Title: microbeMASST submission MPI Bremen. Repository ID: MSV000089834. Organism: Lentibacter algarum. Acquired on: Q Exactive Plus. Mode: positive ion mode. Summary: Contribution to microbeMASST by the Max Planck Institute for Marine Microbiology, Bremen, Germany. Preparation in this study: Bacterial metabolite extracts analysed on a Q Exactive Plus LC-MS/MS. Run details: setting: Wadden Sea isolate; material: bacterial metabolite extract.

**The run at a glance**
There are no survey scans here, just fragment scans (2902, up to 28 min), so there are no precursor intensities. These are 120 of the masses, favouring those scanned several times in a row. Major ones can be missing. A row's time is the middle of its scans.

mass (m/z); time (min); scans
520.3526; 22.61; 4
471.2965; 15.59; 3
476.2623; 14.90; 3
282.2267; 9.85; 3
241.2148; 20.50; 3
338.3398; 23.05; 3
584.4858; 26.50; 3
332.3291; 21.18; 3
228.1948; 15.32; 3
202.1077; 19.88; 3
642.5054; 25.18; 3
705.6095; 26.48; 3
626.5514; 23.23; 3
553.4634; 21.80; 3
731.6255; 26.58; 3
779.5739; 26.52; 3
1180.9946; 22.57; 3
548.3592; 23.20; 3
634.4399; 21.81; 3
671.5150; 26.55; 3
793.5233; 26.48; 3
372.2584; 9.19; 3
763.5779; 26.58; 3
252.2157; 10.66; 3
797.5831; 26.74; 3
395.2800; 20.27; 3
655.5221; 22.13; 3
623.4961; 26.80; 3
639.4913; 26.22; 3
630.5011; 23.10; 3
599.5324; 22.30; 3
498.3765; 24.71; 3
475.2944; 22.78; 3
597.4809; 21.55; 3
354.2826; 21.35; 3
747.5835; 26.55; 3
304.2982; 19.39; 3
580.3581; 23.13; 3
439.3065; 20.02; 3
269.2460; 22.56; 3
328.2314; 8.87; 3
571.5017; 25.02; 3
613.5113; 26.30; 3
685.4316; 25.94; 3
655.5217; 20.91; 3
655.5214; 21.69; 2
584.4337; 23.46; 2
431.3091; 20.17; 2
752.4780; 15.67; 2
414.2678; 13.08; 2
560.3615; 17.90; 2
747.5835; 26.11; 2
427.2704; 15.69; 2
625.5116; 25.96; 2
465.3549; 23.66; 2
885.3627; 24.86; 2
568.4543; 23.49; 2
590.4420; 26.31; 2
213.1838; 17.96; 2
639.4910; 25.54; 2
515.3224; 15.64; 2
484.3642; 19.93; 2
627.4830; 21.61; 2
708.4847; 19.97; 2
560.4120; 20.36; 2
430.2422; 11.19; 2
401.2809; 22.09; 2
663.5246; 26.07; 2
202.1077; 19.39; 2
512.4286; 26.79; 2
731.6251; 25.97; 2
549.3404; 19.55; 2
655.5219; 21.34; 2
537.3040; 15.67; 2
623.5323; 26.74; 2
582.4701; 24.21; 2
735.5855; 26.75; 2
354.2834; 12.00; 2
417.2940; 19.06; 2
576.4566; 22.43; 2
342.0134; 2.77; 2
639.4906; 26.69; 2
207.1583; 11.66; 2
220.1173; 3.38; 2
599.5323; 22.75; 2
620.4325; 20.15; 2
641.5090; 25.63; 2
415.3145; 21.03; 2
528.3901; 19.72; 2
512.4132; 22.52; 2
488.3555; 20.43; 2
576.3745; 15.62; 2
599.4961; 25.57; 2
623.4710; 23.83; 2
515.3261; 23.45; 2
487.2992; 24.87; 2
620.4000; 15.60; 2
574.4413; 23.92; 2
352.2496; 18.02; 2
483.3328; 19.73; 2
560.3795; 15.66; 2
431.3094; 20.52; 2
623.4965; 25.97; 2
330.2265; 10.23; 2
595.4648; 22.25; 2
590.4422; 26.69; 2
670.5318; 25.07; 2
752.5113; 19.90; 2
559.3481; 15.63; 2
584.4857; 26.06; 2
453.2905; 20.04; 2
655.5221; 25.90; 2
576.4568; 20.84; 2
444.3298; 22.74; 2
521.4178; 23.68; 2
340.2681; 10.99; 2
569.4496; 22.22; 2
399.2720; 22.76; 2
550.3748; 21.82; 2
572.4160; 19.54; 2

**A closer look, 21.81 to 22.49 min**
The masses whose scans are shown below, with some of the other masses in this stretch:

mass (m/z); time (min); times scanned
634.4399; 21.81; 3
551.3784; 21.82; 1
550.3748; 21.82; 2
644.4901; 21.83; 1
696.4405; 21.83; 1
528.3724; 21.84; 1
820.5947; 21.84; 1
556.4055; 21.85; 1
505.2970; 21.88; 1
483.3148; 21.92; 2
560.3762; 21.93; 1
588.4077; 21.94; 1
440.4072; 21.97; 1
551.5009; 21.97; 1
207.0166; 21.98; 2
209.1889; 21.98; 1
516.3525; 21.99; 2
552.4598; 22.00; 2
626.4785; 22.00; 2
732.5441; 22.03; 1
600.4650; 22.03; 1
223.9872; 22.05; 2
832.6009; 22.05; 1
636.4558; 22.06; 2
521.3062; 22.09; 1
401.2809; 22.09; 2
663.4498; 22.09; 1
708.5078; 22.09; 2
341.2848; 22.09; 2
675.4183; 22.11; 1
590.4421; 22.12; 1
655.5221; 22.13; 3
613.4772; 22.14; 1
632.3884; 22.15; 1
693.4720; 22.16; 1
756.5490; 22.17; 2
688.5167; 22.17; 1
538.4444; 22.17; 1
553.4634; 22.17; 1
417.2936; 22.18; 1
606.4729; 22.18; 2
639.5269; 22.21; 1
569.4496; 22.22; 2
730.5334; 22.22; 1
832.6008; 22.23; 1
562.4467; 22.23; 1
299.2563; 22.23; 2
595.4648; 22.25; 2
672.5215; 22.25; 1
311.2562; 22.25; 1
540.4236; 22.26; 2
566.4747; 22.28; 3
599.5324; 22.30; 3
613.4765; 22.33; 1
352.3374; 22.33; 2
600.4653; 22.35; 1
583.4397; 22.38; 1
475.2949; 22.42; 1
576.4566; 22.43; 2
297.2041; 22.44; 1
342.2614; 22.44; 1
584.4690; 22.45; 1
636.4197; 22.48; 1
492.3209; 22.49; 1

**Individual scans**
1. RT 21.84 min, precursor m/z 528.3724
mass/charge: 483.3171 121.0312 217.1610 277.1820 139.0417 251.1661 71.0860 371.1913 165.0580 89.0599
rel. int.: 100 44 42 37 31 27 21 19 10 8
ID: Tentative composition C26H58NO5S2+.
Structure candidates for C26H54O5S2 [M+NH4]+, most likely first:
CCCCCCCCCCS(=O)CCOCCOCCS(=O)(=O)CCCCCCCCCC (in silico), p=0.19
other, p=0.81
Assigned peaks:
71.0860: C5H11+
121.0312: C4H9O2S+
139.0417: C4H11O3S+
165.0580: C6H13O3S+
217.1610: C12H25OS+
371.1913: C16H35O5S2+
483.3171: C24H51O5S2+

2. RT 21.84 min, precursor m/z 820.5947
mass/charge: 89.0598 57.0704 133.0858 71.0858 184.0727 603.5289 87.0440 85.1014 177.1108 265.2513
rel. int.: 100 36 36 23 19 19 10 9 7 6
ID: Ion C40H86NO15+, likely [M+NH4]+ of C40H82O15; structure open.
Assigned peaks:
57.0704: C4H9+
71.0858: C5H11+
85.1014: C6H13+
87.0440: C4H7O2+
89.0598: C4H9O2+
133.0858: C6H13O3+
265.2513: C18H33O+

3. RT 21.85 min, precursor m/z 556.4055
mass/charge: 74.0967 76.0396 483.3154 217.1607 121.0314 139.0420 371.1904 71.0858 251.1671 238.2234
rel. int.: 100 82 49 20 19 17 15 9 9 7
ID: By mass alone: 76.0396 C2H6NO2+, 74.0967 C4H12N+, 71.0858 C5H11+. No confident formula. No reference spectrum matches.

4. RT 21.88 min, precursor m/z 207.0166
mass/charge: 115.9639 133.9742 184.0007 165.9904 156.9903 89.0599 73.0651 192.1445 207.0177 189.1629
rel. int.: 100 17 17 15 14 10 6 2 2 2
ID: Likely inorganic or metal-containing ion.

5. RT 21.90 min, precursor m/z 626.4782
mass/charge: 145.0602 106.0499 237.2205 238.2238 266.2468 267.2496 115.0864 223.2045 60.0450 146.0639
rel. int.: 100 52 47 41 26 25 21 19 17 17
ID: Ion C35H65N2O7+, likely [M+H]+ of C35H64N2O7; structure open. Class: Carboxylic acids and derivatives. What was isolated is the M+1 isotope of that ion.

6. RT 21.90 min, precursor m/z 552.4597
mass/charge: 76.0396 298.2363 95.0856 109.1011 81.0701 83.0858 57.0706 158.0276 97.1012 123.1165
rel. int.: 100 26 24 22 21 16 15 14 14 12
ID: Ion C33H62NO5+, likely [M+H]+ of C33H61NO5; structure open. Class: Carboxylic acids and derivatives.
Structure candidates for C33H61NO5 [M+H]+, most likely first:
2-[8-[(Z)-hexadec-9-enoyl]oxypentadecanoylamino]acetic acid, CCCCCCC=CCCCCCCCC(=O)OC(CCCCCCC)CCCCCCC(=O)NCC(=O)O, p=0.06
2-[8-[(Z)-pentadec-9-enoyl]oxyhexadecanoylamino]acetic acid, CCCCCC=CCCCCCCCC(=O)OC(CCCCCCCC)CCCCCCC(=O)NCC(=O)O, p=0.04
other, p=0.90
Assigned peaks:
57.0706: C4H9+
76.0396: C2H6NO2+
81.0701: C6H9+
83.0858: C6H11+
95.0856: C7H11+
97.1012: C7H13+
109.1011: C8H13+
123.1165: C9H15+
298.2363: C17H32NO3+

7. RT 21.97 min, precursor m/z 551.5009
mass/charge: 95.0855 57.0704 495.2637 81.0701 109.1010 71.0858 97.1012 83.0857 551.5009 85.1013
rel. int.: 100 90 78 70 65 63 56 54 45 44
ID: Ion C35H67O4+, likely [M+H-H2O]+ of C35H68O5; structure open. Class: Glycerolipids.
Assigned peaks:
57.0704: C4H9+
71.0858: C5H11+
81.0701: C6H9+
83.0857: C6H11+
85.1013: C6H13+
95.0855: C7H11+
97.1012: C7H13+
109.1010: C8H13+
551.5009: C35H67O4+ (precursor)

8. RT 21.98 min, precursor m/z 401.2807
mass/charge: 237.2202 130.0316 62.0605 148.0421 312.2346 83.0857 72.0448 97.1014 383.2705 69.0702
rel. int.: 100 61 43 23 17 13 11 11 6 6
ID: Formula candidates: C21H41N2O3S+ 0.84. If right, neutral C21H40N2O3S, [M+H]+. If C21H41N2O3S+: assigned ions: 383.2705 C21H39N2O2S+, 312.2346 C18H34NOS+, 237.2202 C16H29O+, 148.0421 C5H10NO2S+, 130.0316 C5H8NOS+, 97.1014 C7H13+, 83.0857 C6H11+, 72.0448 C3H6NO+, 69.0702 C5H9+, 62.0605 C2H8NO+. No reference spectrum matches.

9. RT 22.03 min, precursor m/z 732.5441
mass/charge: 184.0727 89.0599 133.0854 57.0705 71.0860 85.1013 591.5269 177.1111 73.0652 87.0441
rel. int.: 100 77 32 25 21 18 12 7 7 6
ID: Neutral losses: C2H8NO4P to 591.5269. By mass alone: 89.0599 C4H9O2+, 87.0441 C4H7O2+, 85.1013 C6H13+, 73.0652 C4H9O+, 71.0860 C5H11+, 57.0705 C4H9+. Possible markers: 89.0599 (polyethylene glycol unit). No confident formula. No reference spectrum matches.

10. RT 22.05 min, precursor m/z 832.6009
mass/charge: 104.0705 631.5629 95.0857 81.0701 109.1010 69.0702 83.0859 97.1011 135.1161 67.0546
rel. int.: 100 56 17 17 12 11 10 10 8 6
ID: By mass alone: 135.1161 C10H15+, 109.1010 C8H13+, 104.0705 C4H10NO2+, 97.1011 C7H13+, 95.0857 C7H11+, 83.0859 C6H11+, 81.0701 C6H9+, 69.0702 C5H9+, 67.0546 C5H7+. No confident formula. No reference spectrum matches.

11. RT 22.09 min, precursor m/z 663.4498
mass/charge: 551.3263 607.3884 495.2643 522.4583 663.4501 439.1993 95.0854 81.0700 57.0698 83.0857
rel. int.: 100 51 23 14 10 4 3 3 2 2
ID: Likely Tris(2,4-di-tert-butylphenyl)phosphate, CC(C)(C)c1ccc(OP(=O)(Oc2ccc(C(C)(C)C)cc2C(C)(C)C)Oc2ccc(C(C)(C)C)cc2C(C)(C)C)c(C(C)(C)C)c1 or a close isomer (C42H63O4P, [M+H]+).
Structure candidates for C42H63O4P [M+H]+, most likely first:
Tris(2,4-di-tert-butylphenyl)phosphate, CC(C)(C)c1ccc(OP(=O)(Oc2ccc(C(C)(C)C)cc2C(C)(C)C)Oc2ccc(C(C)(C)C)cc2C(C)(C)C)c(C(C)(C)C)c1, p=0.45
other, p=0.55
Assigned peaks:
495.2643: C30H40O4P+
551.3263: C34H48O4P+
607.3884: C38H56O4P+
663.4501: C42H64O4P+ (precursor)

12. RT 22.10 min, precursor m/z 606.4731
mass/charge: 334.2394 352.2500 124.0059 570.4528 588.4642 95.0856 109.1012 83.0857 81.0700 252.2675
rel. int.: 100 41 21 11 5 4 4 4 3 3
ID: Ion C33H68NO6S+, likely [M+H]+ of C33H67NO6S; structure open.
Structure candidates for C33H67NO6S [M+H]+, most likely first:
CC(C)CCCCCCCCCCCC(O)C(=O)NC(CS(=O)(=O)O)C(O)CCCCCCCCCCCC(C)C (in silico), p=0.07
CCCCCCCCCCCCCCC(O)C(=O)NC(CS(=O)(=O)O)C(O)CCCCCCCCCCCCCC, p=0.04
other, p=0.89
Assigned peaks:
95.0856: C7H11+
109.1012: C8H13+
124.0059: C2H6NO3S+
334.2394: C17H36NO3S+
352.2500: C17H38NO4S+
570.4528: C33H64NO4S+
588.4642: C33H66NO5S+

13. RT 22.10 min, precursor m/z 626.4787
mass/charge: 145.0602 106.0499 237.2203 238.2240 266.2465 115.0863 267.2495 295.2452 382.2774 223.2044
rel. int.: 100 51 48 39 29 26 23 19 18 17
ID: Ion C35H65N2O7+, likely [M+H]+ of C35H64N2O7; structure open. Class: Carboxylic acids and derivatives. What was isolated is the M+1 isotope of that ion.

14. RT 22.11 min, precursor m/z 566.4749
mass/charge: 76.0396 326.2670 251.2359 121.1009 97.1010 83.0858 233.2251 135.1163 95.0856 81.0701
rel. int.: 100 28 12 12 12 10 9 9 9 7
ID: Ion C34H64NO5+, likely [M+H]+ of C34H63NO5; structure open.
Structure candidates for C34H63NO5 [M+H]+, most likely first:
CC(C)CCCCCCCC=CCCC(=O)OC(CCCCCCCCCCCC(C)C)CC(=O)NCC(=O)O, p=0.21
CCCCCC=CCCCCCCCC(=O)OC(CCCCCCCC)CCCCCCCC(=O)NCC(=O)O, p=0.07
2-[8-[(Z)-hexadec-9-enoyl]oxyhexadecanoylamino]acetic acid, CCCCCCC=CCCCCCCCC(=O)OC(CCCCCCCC)CCCCCCC(=O)NCC(=O)O, p=0.03
other, p=0.69
Assigned peaks:
76.0396: C2H6NO2+
81.0701: C6H9+
83.0858: C6H11+
95.0856: C7H11+
97.1010: C7H13+
121.1009: C9H13+
135.1163: C10H15+
233.2251: C17H29+
251.2359: C17H31O+

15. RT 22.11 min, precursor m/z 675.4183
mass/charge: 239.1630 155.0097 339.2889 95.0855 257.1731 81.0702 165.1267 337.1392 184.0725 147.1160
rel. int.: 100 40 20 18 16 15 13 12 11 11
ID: By mass alone: 147.1160 C11H15+, 95.0855 C7H11+, 81.0702 C6H9+. Formula candidates: C40H60NaO7+ 0.08. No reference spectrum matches.

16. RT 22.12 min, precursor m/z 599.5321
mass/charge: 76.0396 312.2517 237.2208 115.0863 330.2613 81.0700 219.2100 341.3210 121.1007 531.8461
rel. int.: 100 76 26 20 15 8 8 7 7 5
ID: Ion C35H71N2O5+, likely [M+NH4]+ of C35H67NO5; structure open. Class: Carboxylic acids and derivatives.
Structure candidates for C35H67NO5 [M+NH4]+, most likely first:
2-(8-heptadecanoyloxyhexadecanoylamino)acetic acid, CCCCCCCCCCCCCCCCC(=O)OC(CCCCCCCC)CCCCCCC(=O)NCC(=O)O, p=0.14
CCCCCCCCCCCCCCCCC(=O)OC(CCCCCCCCCCCCC)CC(=O)NCC(=O)O (in silico), p=0.06
CCCCCCCCCCCCCCC(CC(=O)NCC(=O)O)OC(=O)CCCCCCCCCCCCC(C)C, p=0.04
other, p=0.76
Assigned peaks:
76.0396: C2H6NO2+
81.0700: C6H9+
115.0863: C5H11N2O+
121.1007: C9H13+
219.2100: C16H27+
237.2208: C16H29O+
312.2517: C18H34NO3+

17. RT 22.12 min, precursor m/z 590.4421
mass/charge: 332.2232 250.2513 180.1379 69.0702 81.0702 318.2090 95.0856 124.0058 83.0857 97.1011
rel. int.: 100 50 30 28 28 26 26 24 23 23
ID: The ion is C32H64NO6S+.
Assigned peaks:
69.0702: C5H9+
81.0702: C6H9+
83.0857: C6H11+
95.0856: C7H11+
97.1011: C7H13+
124.0058: C2H6NO3S+
180.1379: C11H18NO+
318.2090: C16H32NO3S+

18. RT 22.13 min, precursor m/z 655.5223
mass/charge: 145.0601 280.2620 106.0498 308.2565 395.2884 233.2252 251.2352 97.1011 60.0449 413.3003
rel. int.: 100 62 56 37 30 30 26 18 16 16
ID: Ion C37H71N2O7+, likely [M+H]+ of C37H70N2O7; structure open.
Assigned peaks:
60.0449: C2H6NO+
97.1011: C7H13+
106.0498: C3H8NO3+
145.0601: C5H9N2O3+
233.2252: C17H29+
280.2620: C18H34NO+
395.2884: C22H39N2O4+
413.3003: C22H41N2O5+

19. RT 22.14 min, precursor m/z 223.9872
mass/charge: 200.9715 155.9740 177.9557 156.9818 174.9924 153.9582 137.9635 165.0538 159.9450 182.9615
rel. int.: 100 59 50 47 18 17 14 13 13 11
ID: Likely inorganic or metal-containing ion.

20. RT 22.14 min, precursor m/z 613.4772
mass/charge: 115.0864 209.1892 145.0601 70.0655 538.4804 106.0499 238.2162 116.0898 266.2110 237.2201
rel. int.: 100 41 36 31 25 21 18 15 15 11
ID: Ion C34H65N2O7+, likely [M+H]+ of C34H64N2O7; structure open. This scan alone may not settle the call.
Structure candidates for C34H64N2O7 [M+H]+, most likely first:
CCCCCCCCCCCCCCC(=O)OC(CCCCCC)CCCCCCC(=O)NCC(=O)NC(CO)C(=O)O, p=0.07
CCCCCCCCCCCC(CC(=O)NCC(=O)NC(CO)C(=O)O)OC(=O)CCCCCCCCCCCC(C)C (in silico), p=0.04
other, p=0.89
Assigned peaks:
70.0655: C4H8N+
106.0499: C3H8NO3+
115.0864: C5H11N2O+
145.0601: C5H9N2O3+
209.1892: C14H25O+
237.2201: C16H29O+
238.2162: C15H28NO+
266.2110: C16H28NO2+
538.4804: C33H64NO4+

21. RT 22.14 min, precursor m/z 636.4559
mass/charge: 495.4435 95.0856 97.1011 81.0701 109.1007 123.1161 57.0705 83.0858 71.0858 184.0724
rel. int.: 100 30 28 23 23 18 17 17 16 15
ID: The ion is C33H67NO8P+.
Assigned peaks:
57.0705: C4H9+
71.0858: C5H11+
81.0701: C6H9+
83.0858: C6H11+
95.0856: C7H11+
97.1011: C7H13+
109.1007: C8H13+
123.1161: C9H15+
184.0724: C5H15NO4P+

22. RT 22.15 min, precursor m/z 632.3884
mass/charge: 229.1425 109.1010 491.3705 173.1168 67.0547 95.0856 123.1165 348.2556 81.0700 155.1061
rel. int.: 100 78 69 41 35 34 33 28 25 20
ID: Neutral losses: C2H8NO4P to 491.3705. By mass alone: 123.1165 C9H15+, 109.1010 C8H13+, 95.0856 C7H11+, 81.0700 C6H9+, 67.0547 C5H7+. No confident formula. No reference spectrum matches.

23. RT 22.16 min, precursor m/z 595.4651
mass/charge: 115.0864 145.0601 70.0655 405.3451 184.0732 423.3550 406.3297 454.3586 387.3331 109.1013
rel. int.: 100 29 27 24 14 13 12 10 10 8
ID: Ion C34H63N2O6+, likely [M+H]+ of C34H62N2O6; structure open.
Assigned peaks:
70.0655: C4H8N+
109.1013: C8H13+
115.0864: C5H11N2O+
145.0601: C5H9N2O3+
406.3297: C25H44NO3+

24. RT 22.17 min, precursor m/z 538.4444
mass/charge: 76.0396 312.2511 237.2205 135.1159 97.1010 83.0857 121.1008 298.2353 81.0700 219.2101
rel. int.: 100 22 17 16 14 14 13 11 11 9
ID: [M+H]+ of C32H59NO5; a weak lead is CCCCCC=CCCCCCCCC(=O)OC(CCCCCCC)CCCCCCC(=O)NCC(=O)O or something close to it. Class: Carboxylic acids and derivatives.
Assigned peaks:
76.0396: C2H6NO2+
81.0700: C6H9+
83.0857: C6H11+
97.1010: C7H13+
121.1008: C9H13+
135.1159: C10H15+
219.2101: C16H27+
237.2205: C16H29O+

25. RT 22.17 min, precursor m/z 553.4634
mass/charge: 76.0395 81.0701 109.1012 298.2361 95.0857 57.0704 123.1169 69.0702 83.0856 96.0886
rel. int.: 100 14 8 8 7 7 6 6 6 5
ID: Tentative composition C33H62NO5+. What was isolated is the M+1 isotope of that ion.

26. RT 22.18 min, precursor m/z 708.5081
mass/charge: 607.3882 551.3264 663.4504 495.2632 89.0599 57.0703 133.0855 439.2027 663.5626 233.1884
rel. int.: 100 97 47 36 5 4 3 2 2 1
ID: Formula candidates: C44H71NO4P+ 0.13. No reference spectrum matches.

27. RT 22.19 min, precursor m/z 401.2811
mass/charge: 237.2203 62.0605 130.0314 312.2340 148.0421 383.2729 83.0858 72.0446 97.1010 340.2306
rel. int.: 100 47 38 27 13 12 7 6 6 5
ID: Neutral losses: H2O to 383.2729. By mass alone: 97.1010 C7H13+, 83.0858 C6H11+, 72.0446 C3H6NO+, 62.0605 C2H8NO+. No confident formula. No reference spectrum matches.

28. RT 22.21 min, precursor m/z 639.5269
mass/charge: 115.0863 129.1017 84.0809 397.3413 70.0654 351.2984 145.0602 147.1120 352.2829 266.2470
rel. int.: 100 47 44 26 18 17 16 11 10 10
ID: Ion C37H71N2O6+, likely [M+H]+ of C37H70N2O6; structure open. Class: Carboxylic acids and derivatives.
Assigned peaks:
70.0654: C4H8N+
84.0809: C5H10N+
115.0863: C5H11N2O+
129.1017: C6H13N2O+
145.0602: C5H9N2O3+
147.1120: C6H15N2O2+
266.2470: C17H32NO+
352.2829: C21H38NO3+
397.3413: C23H45N2O3+

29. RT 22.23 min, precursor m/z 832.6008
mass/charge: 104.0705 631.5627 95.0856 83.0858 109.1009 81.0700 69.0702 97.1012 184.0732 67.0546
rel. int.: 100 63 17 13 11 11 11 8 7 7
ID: By mass alone: 109.1009 C8H13+, 104.0705 C4H10NO2+, 97.1012 C7H13+, 95.0856 C7H11+, 83.0858 C6H11+, 81.0700 C6H9+, 69.0702 C5H9+, 67.0546 C5H7+. No confident formula. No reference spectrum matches.

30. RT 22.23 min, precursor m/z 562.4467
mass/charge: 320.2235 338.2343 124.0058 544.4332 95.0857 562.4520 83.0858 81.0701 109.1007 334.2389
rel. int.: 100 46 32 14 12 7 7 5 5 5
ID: Ion C31H64NO5S+, likely [M+H]+ of C31H63NO5S; structure open.

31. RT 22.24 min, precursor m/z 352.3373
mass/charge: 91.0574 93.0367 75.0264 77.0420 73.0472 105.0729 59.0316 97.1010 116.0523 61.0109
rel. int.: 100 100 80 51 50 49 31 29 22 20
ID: By mass alone: 97.1010 C7H13+. No confident formula. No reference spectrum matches.

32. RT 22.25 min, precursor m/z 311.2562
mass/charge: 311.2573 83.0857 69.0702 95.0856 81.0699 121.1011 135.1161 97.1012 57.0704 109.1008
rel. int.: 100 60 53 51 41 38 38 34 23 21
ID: A weak lead: MG 16:1, C19H36O4, [M+H-H2O]+.
Assigned peaks:
57.0704: C4H9+
69.0702: C5H9+
81.0699: C6H9+
83.0857: C6H11+
95.0856: C7H11+
97.1012: C7H13+
109.1008: C8H13+
121.1011: C9H13+
135.1161: C10H15+
311.2573: C19H35O3+ (precursor)

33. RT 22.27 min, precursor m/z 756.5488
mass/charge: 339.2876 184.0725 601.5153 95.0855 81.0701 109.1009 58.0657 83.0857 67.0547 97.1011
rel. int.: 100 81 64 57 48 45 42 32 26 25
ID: Lipid: PC 34:3 (C42H78NO8P, [M+H]+).
Assigned peaks:
58.0657: C3H8N+
67.0547: C5H7+
81.0701: C6H9+
83.0857: C6H11+
95.0855: C7H11+
97.1011: C7H13+
109.1009: C8H13+
184.0725: C5H15NO4P+
339.2876: C21H39O3+

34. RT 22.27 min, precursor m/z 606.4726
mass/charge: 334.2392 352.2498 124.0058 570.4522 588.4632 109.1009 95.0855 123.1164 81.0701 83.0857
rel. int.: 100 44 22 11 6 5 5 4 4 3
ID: Ion C33H68NO6S+, likely [M+H]+ of C33H67NO6S; structure open. Class: Fatty Acyls.
Structure candidates for C33H67NO6S [M+H]+, most likely first:
CC(C)CCCCCCCCCCCC(O)C(=O)NC(CS(=O)(=O)O)C(O)CCCCCCCCCCCC(C)C (in silico), p=0.07
CCCCCCCCCCCCCCC(O)C(=O)NC(CS(=O)(=O)O)C(O)CCCCCCCCCCCCCC, p=0.04
other, p=0.89
Assigned peaks:
95.0855: C7H11+
109.1009: C8H13+
124.0058: C2H6NO3S+
334.2392: C17H36NO3S+
352.2498: C17H38NO4S+
570.4522: C33H64NO4S+
588.4632: C33H66NO5S+

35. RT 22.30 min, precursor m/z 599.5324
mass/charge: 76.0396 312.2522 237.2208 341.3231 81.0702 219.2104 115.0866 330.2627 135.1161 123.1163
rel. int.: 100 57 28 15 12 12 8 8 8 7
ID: Ion C35H71N2O5+, likely [M+NH4]+ of C35H67NO5; structure open. Class: Carboxylic acids and derivatives.
Structure candidates for C35H67NO5 [M+NH4]+, most likely first:
2-(8-heptadecanoyloxyhexadecanoylamino)acetic acid, CCCCCCCCCCCCCCCCC(=O)OC(CCCCCCCC)CCCCCCC(=O)NCC(=O)O, p=0.14
CCCCCCCCCCCCCCCCC(=O)OC(CCCCCCCCCCCCC)CC(=O)NCC(=O)O (in silico), p=0.06
CCCCCCCCCCCCCCC(CC(=O)NCC(=O)O)OC(=O)CCCCCCCCCCCCC(C)C, p=0.04
other, p=0.76
Assigned peaks:
76.0396: C2H6NO2+
81.0702: C6H9+
115.0866: C5H11N2O+
123.1163: C9H15+
135.1161: C10H15+
219.2104: C16H27+
237.2208: C16H29O+
312.2522: C18H34NO3+
330.2627: C18H36NO4+

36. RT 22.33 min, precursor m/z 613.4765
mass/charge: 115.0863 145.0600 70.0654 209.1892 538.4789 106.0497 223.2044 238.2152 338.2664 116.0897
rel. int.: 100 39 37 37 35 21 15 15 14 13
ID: Ion C34H65N2O7+, likely [M+H]+ of C34H64N2O7; structure open. Class: Carboxylic acids and derivatives. This scan alone may not settle the call.
Structure candidates for C34H64N2O7 [M+H]+, most likely first:
CCCCCCCCCCCCCCC(=O)OC(CCCCCC)CCCCCCC(=O)NCC(=O)NC(CO)C(=O)O, p=0.08
CCCCCCCCCCCC(CC(=O)NCC(=O)NC(CO)C(=O)O)OC(=O)CCCCCCCCCCCC(C)C (in silico), p=0.04
other, p=0.88
Assigned peaks:
70.0654: C4H8N+
106.0497: C3H8NO3+
115.0863: C5H11N2O+
145.0600: C5H9N2O3+
209.1892: C14H25O+
223.2044: C15H27O+
238.2152: C15H28NO+

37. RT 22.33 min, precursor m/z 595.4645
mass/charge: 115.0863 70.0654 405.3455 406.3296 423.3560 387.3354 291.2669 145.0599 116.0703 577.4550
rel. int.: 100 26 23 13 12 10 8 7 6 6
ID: Ion C34H63N2O6+, likely [M+H]+ of C34H62N2O6; structure open.
Assigned peaks:
70.0654: C4H8N+
115.0863: C5H11N2O+
116.0703: C5H10NO2+
145.0599: C5H9N2O3+
291.2669: C20H35O+
387.3354: C25H43N2O+
405.3455: C25H45N2O2+
406.3296: C25H44NO3+
423.3560: C25H47N2O3+
577.4550: C34H61N2O5+

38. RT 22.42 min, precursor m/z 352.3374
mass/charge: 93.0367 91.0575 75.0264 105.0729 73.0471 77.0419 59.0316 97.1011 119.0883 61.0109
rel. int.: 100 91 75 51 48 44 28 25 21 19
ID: By mass alone: 97.1011 C7H13+. No confident formula. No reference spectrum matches.

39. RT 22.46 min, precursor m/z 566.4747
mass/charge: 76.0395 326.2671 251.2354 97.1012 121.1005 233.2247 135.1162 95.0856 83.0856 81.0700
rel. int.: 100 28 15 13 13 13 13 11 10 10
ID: Ion C34H64NO5+, likely [M+H]+ of C34H63NO5; structure open.
Structure candidates for C34H63NO5 [M+H]+, most likely first:
CC(C)CCCCCCCC=CCCC(=O)OC(CCCCCCCCCCCC(C)C)CC(=O)NCC(=O)O, p=0.21
CCCCCC=CCCCCCCCC(=O)OC(CCCCCCCC)CCCCCCCC(=O)NCC(=O)O, p=0.07
2-[8-[(Z)-hexadec-9-enoyl]oxyhexadecanoylamino]acetic acid, CCCCCCC=CCCCCCCCC(=O)OC(CCCCCCCC)CCCCCCC(=O)NCC(=O)O, p=0.03
other, p=0.69
Assigned peaks:
76.0395: C2H6NO2+
81.0700: C6H9+
83.0856: C6H11+
95.0856: C7H11+
97.1012: C7H13+
121.1005: C9H13+
135.1162: C10H15+
326.2671: C19H36NO3+

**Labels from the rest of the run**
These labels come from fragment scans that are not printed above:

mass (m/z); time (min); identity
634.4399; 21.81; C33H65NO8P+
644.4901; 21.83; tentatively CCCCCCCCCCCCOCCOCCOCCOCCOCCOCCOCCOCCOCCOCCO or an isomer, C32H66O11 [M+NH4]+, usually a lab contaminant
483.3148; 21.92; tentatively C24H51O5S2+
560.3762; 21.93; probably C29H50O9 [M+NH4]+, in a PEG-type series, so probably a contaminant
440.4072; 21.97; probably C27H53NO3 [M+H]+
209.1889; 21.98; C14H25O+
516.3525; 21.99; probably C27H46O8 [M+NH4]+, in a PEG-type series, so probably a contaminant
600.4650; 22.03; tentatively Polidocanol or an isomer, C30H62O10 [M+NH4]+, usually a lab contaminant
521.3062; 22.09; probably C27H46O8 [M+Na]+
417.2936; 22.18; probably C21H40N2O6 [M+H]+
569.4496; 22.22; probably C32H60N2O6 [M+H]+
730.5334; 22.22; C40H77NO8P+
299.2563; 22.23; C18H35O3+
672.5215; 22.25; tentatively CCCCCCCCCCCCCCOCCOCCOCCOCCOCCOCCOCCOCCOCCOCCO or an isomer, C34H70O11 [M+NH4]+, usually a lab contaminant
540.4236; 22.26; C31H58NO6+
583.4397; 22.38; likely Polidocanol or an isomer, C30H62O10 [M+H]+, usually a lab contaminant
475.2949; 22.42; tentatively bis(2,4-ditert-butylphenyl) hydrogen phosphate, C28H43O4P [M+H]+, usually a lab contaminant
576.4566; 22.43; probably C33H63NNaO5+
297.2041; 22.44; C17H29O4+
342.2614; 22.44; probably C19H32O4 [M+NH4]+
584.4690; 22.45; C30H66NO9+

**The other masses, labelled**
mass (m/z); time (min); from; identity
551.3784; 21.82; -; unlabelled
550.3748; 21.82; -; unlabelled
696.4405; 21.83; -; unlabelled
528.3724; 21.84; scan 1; tentatively C26H58NO5S2+
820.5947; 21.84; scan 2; probably C40H82O15 [M+NH4]+
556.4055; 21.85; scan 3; unlabelled
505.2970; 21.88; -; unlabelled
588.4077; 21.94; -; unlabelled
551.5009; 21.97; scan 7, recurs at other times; probably C35H68O5 [M+H-H2O]+ (perhaps background, or a peak's tail)
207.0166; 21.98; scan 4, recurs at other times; probably an inorganic or metal-containing ion (perhaps background, or a peak's tail)
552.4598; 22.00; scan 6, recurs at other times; probably C33H61NO5 [M+H]+ (perhaps background, or a peak's tail)
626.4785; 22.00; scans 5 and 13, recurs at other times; perhaps an isotope peak of C35H65N2O7+ (perhaps background, or a peak's tail)
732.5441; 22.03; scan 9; unlabelled
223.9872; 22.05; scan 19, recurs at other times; probably an inorganic or metal-containing ion (perhaps background, or a peak's tail)
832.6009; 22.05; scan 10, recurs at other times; unlabelled (perhaps background, or a peak's tail)
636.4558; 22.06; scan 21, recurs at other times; C33H67NO8P+ (perhaps background, or a peak's tail)
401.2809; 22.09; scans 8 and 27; unlabelled
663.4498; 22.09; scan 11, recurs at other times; likely Tris(2,4-di-tert-butylphenyl)phosphate or an isomer, C42H63O4P [M+H]+, usually a lab contaminant (perhaps background, or a peak's tail)
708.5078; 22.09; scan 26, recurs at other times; unlabelled (perhaps background, or a peak's tail)
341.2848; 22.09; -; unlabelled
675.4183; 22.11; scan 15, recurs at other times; unlabelled (perhaps background, or a peak's tail)
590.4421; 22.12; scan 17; C32H64NO6S+
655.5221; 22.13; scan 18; probably C37H70N2O7 [M+H]+
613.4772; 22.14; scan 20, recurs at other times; probably C34H64N2O7 [M+H]+ (perhaps background, or a peak's tail)
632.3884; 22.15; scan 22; unlabelled
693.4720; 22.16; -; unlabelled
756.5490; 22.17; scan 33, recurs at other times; PC 34:3, C42H78NO8P [M+H]+ (perhaps background, or a peak's tail)
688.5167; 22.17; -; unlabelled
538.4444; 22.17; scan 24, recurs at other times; tentatively CCCCCC=CCCCCCCCC(=O)OC(CCCCCCC)CCCCCCC(=O)NCC(=O)O or an isomer, C32H59NO5 [M+H]+ (perhaps background, or a peak's tail)
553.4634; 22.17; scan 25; perhaps an isotope peak of C33H62NO5+
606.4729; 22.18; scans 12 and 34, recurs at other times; probably C33H67NO6S [M+H]+ (perhaps background, or a peak's tail)
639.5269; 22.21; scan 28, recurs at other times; probably C37H70N2O6 [M+H]+ (perhaps background, or a peak's tail)
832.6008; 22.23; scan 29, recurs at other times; unlabelled (perhaps background, or a peak's tail)
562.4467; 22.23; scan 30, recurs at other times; probably C31H63NO5S [M+H]+ (perhaps background, or a peak's tail)
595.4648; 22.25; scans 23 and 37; probably C34H62N2O6 [M+H]+
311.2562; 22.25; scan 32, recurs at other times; tentatively MG 16:1, C19H36O4 [M+H-H2O]+ (perhaps background, or a peak's tail)
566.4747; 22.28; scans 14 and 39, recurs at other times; probably C34H63NO5 [M+H]+ (perhaps background, or a peak's tail)
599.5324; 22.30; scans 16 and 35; probably C35H67NO5 [M+NH4]+
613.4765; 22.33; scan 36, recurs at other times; probably C34H64N2O7 [M+H]+ (perhaps background, or a peak's tail)
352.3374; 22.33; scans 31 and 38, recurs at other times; unlabelled (perhaps background, or a peak's tail)
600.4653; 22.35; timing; probably [M+NH4]+ of the molecule that gives 583.4397 (likely Polidocanol or an isomer), usually a lab contaminant
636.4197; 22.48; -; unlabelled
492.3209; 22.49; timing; probably [M+NH4]+ of the molecule that gives 475.2949 (C28H43O4P), usually a lab contaminant

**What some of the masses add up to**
- At 22.38 min, 2 masses probably come from one molecule, likely Polidocanol or an isomer (C30H62O10), usually a lab contaminant: 583.4397 [M+H]+ and 600.4653 [M+NH4]+.
- At 22.42 min, 2 masses probably come from one molecule, tentatively bis(2,4-ditert-butylphenyl) hydrogen phosphate (C28H43O4P), usually a lab contaminant: 475.2949 [M+H]+ and 492.3209 [M+NH4]+.